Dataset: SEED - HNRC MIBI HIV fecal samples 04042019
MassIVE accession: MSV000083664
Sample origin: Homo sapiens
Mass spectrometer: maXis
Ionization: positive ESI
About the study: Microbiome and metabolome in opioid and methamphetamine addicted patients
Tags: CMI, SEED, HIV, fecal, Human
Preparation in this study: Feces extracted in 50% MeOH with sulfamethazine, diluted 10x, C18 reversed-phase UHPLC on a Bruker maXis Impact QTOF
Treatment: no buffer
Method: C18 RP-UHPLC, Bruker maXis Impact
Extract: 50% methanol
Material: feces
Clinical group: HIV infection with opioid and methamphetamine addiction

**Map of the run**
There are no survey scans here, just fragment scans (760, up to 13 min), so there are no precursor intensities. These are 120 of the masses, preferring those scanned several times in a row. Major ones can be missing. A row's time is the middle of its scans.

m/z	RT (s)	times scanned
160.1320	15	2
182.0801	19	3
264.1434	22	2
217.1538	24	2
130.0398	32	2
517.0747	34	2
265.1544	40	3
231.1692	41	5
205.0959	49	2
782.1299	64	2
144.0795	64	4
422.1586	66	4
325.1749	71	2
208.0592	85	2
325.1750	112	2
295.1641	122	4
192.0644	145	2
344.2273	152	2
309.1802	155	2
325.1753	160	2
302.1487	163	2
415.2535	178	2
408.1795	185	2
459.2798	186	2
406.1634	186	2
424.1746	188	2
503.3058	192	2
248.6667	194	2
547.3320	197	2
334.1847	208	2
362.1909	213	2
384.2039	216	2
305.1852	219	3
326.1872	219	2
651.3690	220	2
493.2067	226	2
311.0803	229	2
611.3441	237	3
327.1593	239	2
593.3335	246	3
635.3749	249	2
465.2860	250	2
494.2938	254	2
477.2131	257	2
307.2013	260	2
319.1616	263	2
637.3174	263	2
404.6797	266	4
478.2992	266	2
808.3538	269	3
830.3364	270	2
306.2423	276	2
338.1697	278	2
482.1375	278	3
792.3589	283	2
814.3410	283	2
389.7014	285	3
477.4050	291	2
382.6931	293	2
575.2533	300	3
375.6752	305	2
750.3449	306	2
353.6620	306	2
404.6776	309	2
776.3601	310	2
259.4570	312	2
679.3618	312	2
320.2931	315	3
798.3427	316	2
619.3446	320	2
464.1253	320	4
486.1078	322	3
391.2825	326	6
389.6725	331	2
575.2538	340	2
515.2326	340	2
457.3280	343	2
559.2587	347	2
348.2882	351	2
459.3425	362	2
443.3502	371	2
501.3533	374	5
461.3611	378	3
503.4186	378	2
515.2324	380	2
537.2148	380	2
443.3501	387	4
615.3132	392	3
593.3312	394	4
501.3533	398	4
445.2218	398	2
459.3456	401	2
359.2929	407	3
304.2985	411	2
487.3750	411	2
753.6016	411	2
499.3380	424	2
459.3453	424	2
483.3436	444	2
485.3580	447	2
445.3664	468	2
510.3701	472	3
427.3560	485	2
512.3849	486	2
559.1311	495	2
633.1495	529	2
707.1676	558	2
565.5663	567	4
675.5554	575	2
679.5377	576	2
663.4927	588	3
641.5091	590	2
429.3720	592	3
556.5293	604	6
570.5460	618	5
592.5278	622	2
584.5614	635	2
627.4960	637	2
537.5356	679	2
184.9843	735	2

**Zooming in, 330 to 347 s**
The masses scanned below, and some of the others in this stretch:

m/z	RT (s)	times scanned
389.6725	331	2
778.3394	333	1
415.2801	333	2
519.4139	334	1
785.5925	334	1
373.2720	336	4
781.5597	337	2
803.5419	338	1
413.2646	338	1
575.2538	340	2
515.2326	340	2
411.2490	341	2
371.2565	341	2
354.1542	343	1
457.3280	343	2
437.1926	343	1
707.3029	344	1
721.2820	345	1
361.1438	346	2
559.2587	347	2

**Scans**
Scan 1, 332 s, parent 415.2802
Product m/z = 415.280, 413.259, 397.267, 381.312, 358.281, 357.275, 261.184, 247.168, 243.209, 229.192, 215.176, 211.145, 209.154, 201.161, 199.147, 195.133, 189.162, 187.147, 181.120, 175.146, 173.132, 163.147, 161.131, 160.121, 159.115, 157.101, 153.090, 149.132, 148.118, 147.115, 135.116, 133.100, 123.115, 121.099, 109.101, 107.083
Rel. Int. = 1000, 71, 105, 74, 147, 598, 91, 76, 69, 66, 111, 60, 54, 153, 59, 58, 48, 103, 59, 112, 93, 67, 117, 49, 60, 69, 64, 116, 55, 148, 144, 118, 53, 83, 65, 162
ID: Level 2: ChenoDeoxyCholic acid | C24H40O4 | [M+Na]+ | C12C(O)CC3CC(O)CCC3(C)C1CCC1(C)C(C(C)CCC(=O)O)CCC21 Alternative with the same formula: Isodeoxycholic acid (CC(CCC(=O)O)C1CCC2C3C(O)CC4CCCCC4(C)C3CC(O)C12C).
Fragment ions:
  415.280 precursor
  397.267 C24H38NaO3+
  247.168 C16H23O2+
  243.209 C18H27+
  201.161 C15H21+
  195.133 C10H20NaO2+
  189.162 C14H21+
  187.147 C14H19+
  181.120 C11H17O2+
  175.146 C13H19+
  173.132 C13H17+
  163.147 C12H19+
  161.131 C12H17+
  159.115 C12H15+
  149.132 C11H17+
  147.115 C11H15+
  135.116 C10H15+
  133.100 C10H13+
  123.115 C9H15+
  121.099 C9H13+
  109.101 C8H13+
  107.083 C8H11+

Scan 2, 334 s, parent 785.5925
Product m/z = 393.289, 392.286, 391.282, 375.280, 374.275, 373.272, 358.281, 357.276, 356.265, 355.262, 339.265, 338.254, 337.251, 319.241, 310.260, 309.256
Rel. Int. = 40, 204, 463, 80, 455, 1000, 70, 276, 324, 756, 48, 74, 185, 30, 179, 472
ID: Comes out with scan 1, and the two masses fit one molecule, C24H40O4, as [M+Na]+ there and [2M+H]+ here. The ion is then C48H81O8+.
Fragment ions:
  391.282 C24H39O4+
  373.272 C24H37O3+
  357.276 C24H37O2+
  355.262 C24H35O2+
  339.265 C24H35O+
  337.251 C24H33O+
  309.256 C23H33+

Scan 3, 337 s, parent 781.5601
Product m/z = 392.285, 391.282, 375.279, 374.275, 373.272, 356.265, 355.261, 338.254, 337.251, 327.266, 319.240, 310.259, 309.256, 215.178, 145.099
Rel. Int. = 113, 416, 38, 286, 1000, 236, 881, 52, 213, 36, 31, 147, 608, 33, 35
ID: Ion formula C48H77O8+; adduct and structure open. (p = 1.00). Likely class: Steroids and steroid derivatives.
Fragment ions:
  391.282 C24H39O4+
  373.272 C24H37O3+
  355.261 C24H35O2+
  337.251 C24H33O+
  309.256 C23H33+

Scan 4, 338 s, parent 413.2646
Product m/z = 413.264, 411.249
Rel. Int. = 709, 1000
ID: Ion formula C24H38NaO4+; adduct and structure open. A better scan would help confirm this.

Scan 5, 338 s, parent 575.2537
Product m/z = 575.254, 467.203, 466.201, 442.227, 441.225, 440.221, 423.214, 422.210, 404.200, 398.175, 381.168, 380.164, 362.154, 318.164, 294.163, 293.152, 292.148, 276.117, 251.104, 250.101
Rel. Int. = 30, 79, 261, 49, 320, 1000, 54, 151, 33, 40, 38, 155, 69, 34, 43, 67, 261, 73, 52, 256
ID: Tentatively ortho-Hydroxyatorvastatin, CC(C)c1c(C(=O)Nc2ccccc2O)c(-c2ccccc2)c(-c2ccc(F)cc2)n1CCC(O)CC(O)CC(=O)O (C33H35FN2O6, [M+H]+). (p = 0.57). Likely class: Pyrroles.
Candidates for C33H35FN2O6 [M+H]+, with the chance of each:
  57% ortho-Hydroxyatorvastatin, CC(C)c1c(C(=O)Nc2ccccc2O)c(-c2ccccc2)c(-c2ccc(F)cc2)n1CCC(O)CC(O)CC(=O)O
  33% para-Hydroxyatorvastatin, CC(C)c1c(C(=O)Nc2ccc(O)cc2)c(-c2ccccc2)c(-c2ccc(F)cc2)n1CCC(O)CC(O)CC(=O)O
  6% CC(C)c1c(C(=O)Nc2cccc(O)c2)c(-c2ccccc2)c(-c2ccc(F)cc2)n1CCC(O)CC(O)CC(=O)O
  4% other
Fragment ions:
  575.254 precursor
  294.163 C20H21FN+
  292.148 C20H19FN+
  276.117 C19H15FN+
  250.101 C17H13FN+

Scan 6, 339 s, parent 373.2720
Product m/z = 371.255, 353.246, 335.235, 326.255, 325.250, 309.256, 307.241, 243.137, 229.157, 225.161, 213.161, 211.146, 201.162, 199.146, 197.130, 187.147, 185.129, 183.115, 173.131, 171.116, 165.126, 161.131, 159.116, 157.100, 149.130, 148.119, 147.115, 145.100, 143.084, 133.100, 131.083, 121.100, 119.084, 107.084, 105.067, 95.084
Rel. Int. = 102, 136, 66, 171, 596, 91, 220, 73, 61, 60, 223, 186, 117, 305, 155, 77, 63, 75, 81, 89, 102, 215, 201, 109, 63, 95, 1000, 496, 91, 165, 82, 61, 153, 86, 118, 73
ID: Ion formula C24H37O3+; adduct and structure open. (p = 1.00). Likely class: Steroids and steroid derivatives.
Fragment ions:
  325.250 C23H33O+
  309.256 C23H33+
  307.241 C23H31+
  243.137 C16H19O2+
  229.157 C16H21O+
  225.161 C17H21+
  213.161 C16H21+
  211.146 C16H19+
  201.162 C15H21+
  199.146 C15H19+
  197.130 C15H17+
  187.147 C14H19+
  185.129 C14H17+
  183.115 C14H15+
  173.131 C13H17+
  171.116 C13H15+
  165.126 C11H17O+
  161.131 C12H17+
  159.116 C12H15+
  157.100 C12H13+
  149.130 C11H17+
  147.115 C11H15+
  145.100 C11H13+
  143.084 C11H11+
  133.100 C10H13+
  131.083 C10H11+
  121.100 C9H13+
  119.084 C9H11+
  107.084 C8H11+
  95.084 C7H11+

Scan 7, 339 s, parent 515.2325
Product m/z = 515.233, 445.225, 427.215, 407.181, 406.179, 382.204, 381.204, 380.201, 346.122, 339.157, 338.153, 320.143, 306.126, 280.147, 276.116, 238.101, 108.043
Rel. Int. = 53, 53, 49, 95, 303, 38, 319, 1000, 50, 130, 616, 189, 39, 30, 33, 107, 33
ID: Likely formula C31H31FN2O4 ([M+H]+, ion C31H32FN2O4+). (p = 0.85).
Candidates for C31H31FN2O4 [M+H]+, with the chance of each:
  16% CC(C)c1c(C(=O)Nc2ccc(O)cc2)c(-c2ccccc2)c(-c2ccc(F)cc2)n1CCCCC(=O)O (in silico)
  84% other
Fragment ions:
  515.233 precursor
  380.201 C24H27FNO2+
  346.122 C22H17FNO2+
  338.153 C21H21FNO2+
  320.143 C21H19FNO+
  238.101 C16H13FN+

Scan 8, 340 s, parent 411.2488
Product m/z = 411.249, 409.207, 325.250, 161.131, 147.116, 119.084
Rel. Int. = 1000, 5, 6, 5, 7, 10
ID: Best ion formula, uncertain: C24H36NaO4+. A better scan would help confirm this. (p = 0.88).
Fragment ions:
  411.249 precursor
  325.250 C23H33O+
  161.131 C12H17+
  147.116 C11H15+
  119.084 C9H11+

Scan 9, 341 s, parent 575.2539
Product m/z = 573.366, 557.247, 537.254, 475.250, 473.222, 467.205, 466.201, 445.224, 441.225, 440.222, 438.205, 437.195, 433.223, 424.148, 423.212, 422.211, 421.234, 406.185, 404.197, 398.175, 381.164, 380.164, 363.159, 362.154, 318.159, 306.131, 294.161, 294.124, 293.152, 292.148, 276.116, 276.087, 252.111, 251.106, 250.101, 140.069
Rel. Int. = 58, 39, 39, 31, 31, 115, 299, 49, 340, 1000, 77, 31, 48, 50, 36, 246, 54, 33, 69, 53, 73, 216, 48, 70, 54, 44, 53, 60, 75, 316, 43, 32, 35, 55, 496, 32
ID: Level 3: C33H35FN2O6 | [M+H]+ | para-Hydroxyatorvastatin or isomer | CC(C)c1c(C(=O)Nc2ccc(O)cc2)c(-c2ccccc2)c(-c2ccc(F)cc2)n1CCC(O)CC(O)CC(=O)O Alternative with the same formula: ortho-Hydroxyatorvastatin (CC(C)c1c(C(=O)Nc2ccccc2O)c(-c2ccccc2)c(-c2ccc(F)cc2)n1CCC(O)CC(O)CC(=O)O).
Fragment ions:
  294.161 C20H21FN+
  292.148 C20H19FN+
  276.116 C19H15FN+
  250.101 C17H13FN+

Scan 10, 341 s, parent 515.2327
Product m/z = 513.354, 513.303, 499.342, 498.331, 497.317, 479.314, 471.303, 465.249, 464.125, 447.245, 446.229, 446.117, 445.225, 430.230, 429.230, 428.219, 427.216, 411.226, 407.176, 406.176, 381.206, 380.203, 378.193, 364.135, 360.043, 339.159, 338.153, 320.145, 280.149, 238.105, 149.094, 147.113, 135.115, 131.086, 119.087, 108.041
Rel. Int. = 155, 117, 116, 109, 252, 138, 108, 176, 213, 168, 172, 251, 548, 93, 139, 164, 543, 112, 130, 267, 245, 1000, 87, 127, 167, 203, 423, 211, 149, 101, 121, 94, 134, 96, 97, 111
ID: Likely formula C31H31FN2O4 ([M+H]+, ion C31H32FN2O4+). A better scan would help confirm this. (p = 0.79).
Candidates for C31H31FN2O4 [M+H]+, with the chance of each:
  12% CC(C)c1c(C(=O)Nc2ccc(O)cc2)c(-c2ccccc2)c(-c2ccc(F)cc2)n1CCCCC(=O)O (in silico)
  88% other
Fragment ions:
  430.230 C28H32NO3+
  429.230 C28H30FN2O+
  338.153 C21H21FNO2+
  280.149 C15H22NO4+
  238.105 C12H16NO4+
  149.094 C10H13O+
  135.115 C10H15+
  131.086 C7H12FO+
  119.087 C6H12FO+

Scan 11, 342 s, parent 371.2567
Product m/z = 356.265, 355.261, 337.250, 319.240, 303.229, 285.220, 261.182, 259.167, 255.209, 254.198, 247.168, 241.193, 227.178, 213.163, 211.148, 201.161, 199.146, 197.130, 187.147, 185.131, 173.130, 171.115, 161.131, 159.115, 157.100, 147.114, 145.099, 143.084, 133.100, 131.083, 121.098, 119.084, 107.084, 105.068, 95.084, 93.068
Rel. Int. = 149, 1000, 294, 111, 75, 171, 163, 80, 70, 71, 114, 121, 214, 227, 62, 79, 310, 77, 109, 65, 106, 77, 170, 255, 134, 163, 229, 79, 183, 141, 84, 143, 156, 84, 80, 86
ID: Ion formula C24H35O3+; adduct and structure open. (p = 1.00).
Fragment ions:
  303.229 C20H31O2+
  285.220 C20H29O+
  261.182 C17H25O2+
  259.167 C17H23O2+
  255.209 C19H27+
  247.168 C16H23O2+
  241.193 C18H25+
  227.178 C17H23+
  213.163 C16H21+
  211.148 C16H19+
  201.161 C15H21+
  199.146 C15H19+
  197.130 C15H17+
  187.147 C14H19+
  185.131 C14H17+
  173.130 C13H17+
  171.115 C13H15+
  161.131 C12H17+
  159.115 C12H15+
  157.100 C12H13+
  147.114 C11H15+
  145.099 C11H13+
  143.084 C11H11+
  133.100 C10H13+
  131.083 C10H11+
  119.084 C9H11+
  107.084 C8H11+
  105.068 C8H9+
  95.084 C7H11+
  93.068 C7H9+

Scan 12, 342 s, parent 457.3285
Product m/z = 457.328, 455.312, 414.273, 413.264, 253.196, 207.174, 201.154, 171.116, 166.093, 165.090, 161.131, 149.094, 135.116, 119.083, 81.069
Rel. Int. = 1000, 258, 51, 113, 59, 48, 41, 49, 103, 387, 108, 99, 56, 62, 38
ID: Best ion formula, uncertain: C27H46NaO4+. A better scan would help confirm this. (p = 0.59).
Fragment ions:
  457.328 precursor
  413.264 C24H38NaO4+
  207.174 C14H23O+
  171.116 C13H15+
  165.090 C10H13O2+
  161.131 C12H17+
  149.094 C10H13O+
  135.116 C10H15+
  81.069 C6H9+

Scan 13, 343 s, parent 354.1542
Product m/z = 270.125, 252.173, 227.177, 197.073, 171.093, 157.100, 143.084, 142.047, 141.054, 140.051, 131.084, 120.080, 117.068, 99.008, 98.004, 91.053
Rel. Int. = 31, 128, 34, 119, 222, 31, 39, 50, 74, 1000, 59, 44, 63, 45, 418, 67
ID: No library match. No confident formula. Fragments with one fitting formula: 131.084 C10H11+, 91.053 C7H7+.

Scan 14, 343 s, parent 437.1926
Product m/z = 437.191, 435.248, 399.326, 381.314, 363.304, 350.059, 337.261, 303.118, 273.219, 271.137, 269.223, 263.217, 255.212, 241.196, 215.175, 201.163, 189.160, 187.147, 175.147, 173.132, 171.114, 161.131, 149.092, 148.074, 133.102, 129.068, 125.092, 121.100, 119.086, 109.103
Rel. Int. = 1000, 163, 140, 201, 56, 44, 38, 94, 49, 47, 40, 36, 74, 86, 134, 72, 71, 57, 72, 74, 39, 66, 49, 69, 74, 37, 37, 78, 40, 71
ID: Best ion formula, uncertain: C24H30NaO6+. A better scan would help confirm this.

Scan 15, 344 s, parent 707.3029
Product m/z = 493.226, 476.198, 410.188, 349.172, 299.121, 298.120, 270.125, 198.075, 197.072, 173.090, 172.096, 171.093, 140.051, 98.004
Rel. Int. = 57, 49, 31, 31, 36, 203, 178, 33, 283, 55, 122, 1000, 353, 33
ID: [M+H]+ of C36H46N6O5S2; a weak lead is COCC(NC(=O)N(C)Cc1csc(C(C)C)n1)C(=O)NC(CCC(Cc1ccccc1)NC(=O)OCc1cncs1)Cc1ccccc1 or something close to it. (p = 0.52). Likely class: Carboxylic acids and derivatives.
Fragment ions:
  197.072 C9H13N2OS+
  173.090 C7H13N2O3+
  171.093 C8H15N2S+
  140.051 C7H10NS+

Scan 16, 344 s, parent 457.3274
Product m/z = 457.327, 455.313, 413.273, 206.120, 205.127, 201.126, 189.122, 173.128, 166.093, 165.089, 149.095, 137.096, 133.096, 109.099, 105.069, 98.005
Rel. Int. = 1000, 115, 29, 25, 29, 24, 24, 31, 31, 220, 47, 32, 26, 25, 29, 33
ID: Best ion formula, uncertain: C27H46NaO4+. A better scan would help confirm this. (p = 0.65).
Fragment ions:
  457.327 precursor
  201.126 C14H17O+
  189.122 C11H18NaO+
  165.089 C10H13O2+
  149.095 C10H13O+
  105.069 C8H9+

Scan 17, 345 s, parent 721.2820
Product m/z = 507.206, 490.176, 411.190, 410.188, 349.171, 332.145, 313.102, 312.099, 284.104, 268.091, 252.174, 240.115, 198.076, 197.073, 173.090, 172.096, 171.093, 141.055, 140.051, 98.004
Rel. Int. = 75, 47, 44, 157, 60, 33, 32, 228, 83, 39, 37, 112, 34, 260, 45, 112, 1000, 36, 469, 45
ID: [M+H]+ of C36H44N6O6S2, probably CC(C)c1nc(CN(C)C(=O)NC(CC(=O)O)C(=O)NC(CCC(Cc2ccccc2)NC(=O)OCc2cncs2)Cc2ccccc2)cs1. (p = 0.77).
Candidates for C36H44N6O6S2 [M+H]+, with the chance of each:
  77% CC(C)c1nc(CN(C)C(=O)NC(CC(=O)O)C(=O)NC(CCC(Cc2ccccc2)NC(=O)OCc2cncs2)Cc2ccccc2)cs1
  23% other
Fragment ions:
  197.073 C9H13N2OS+ (*C(=O)N(C)Cc1csc(C(C)C)n1)
  173.090 C7H13N2O3+
  171.093 C8H15N2S+ (*N(C)Cc1csc(C(C)C)n1)
  140.051 C7H10NS+ (*Cc1csc(C(C)C)n1)
  98.004 C4H4NS+ (*Cc1cncs1)

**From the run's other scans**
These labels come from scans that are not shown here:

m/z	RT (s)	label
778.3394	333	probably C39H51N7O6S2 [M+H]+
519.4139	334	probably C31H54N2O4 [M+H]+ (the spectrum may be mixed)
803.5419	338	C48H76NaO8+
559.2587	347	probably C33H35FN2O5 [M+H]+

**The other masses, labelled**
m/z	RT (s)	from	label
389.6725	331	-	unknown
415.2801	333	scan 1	putatively ChenoDeoxyCholic acid or an isomer, C24H40O4 [M+Na]+
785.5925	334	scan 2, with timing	probably [2M+H]+ of the molecule that gives 415.2801 (putatively ChenoDeoxyCholic acid or an isomer)
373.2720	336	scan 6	C24H37O3+
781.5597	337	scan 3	C48H77O8+
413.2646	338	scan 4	probably C24H38NaO4+
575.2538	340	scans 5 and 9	tentatively ortho-Hydroxyatorvastatin, C33H35FN2O6 [M+H]+
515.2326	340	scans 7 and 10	probably C31H31FN2O4 [M+H]+
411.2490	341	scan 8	tentatively C24H36NaO4+
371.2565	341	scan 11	C24H35O3+
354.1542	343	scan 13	unknown
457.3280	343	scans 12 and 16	tentatively C27H46NaO4+
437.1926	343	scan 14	tentatively C24H30NaO6+
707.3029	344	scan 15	tentatively COCC(NC(=O)N(C)Cc1csc(C(C)C)n1)C(=O)NC(CCC(Cc1ccccc1)NC(=O)OCc1cncs1)Cc1ccccc1 or an isomer, C36H46N6O5S2 [M+H]+
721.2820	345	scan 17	likely CC(C)c1nc(CN(C)C(=O)NC(CC(=O)O)C(=O)NC(CCC(Cc2ccccc2)NC(=O)OCc2cncs2)Cc2ccccc2)cs1, C36H44N6O6S2 [M+H]+
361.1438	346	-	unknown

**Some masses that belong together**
- At 333 s, 2 masses probably come from one molecule, putatively ChenoDeoxyCholic acid or an isomer (C24H40O4): 415.2801 [M+Na]+ and 785.5925 [2M+H]+.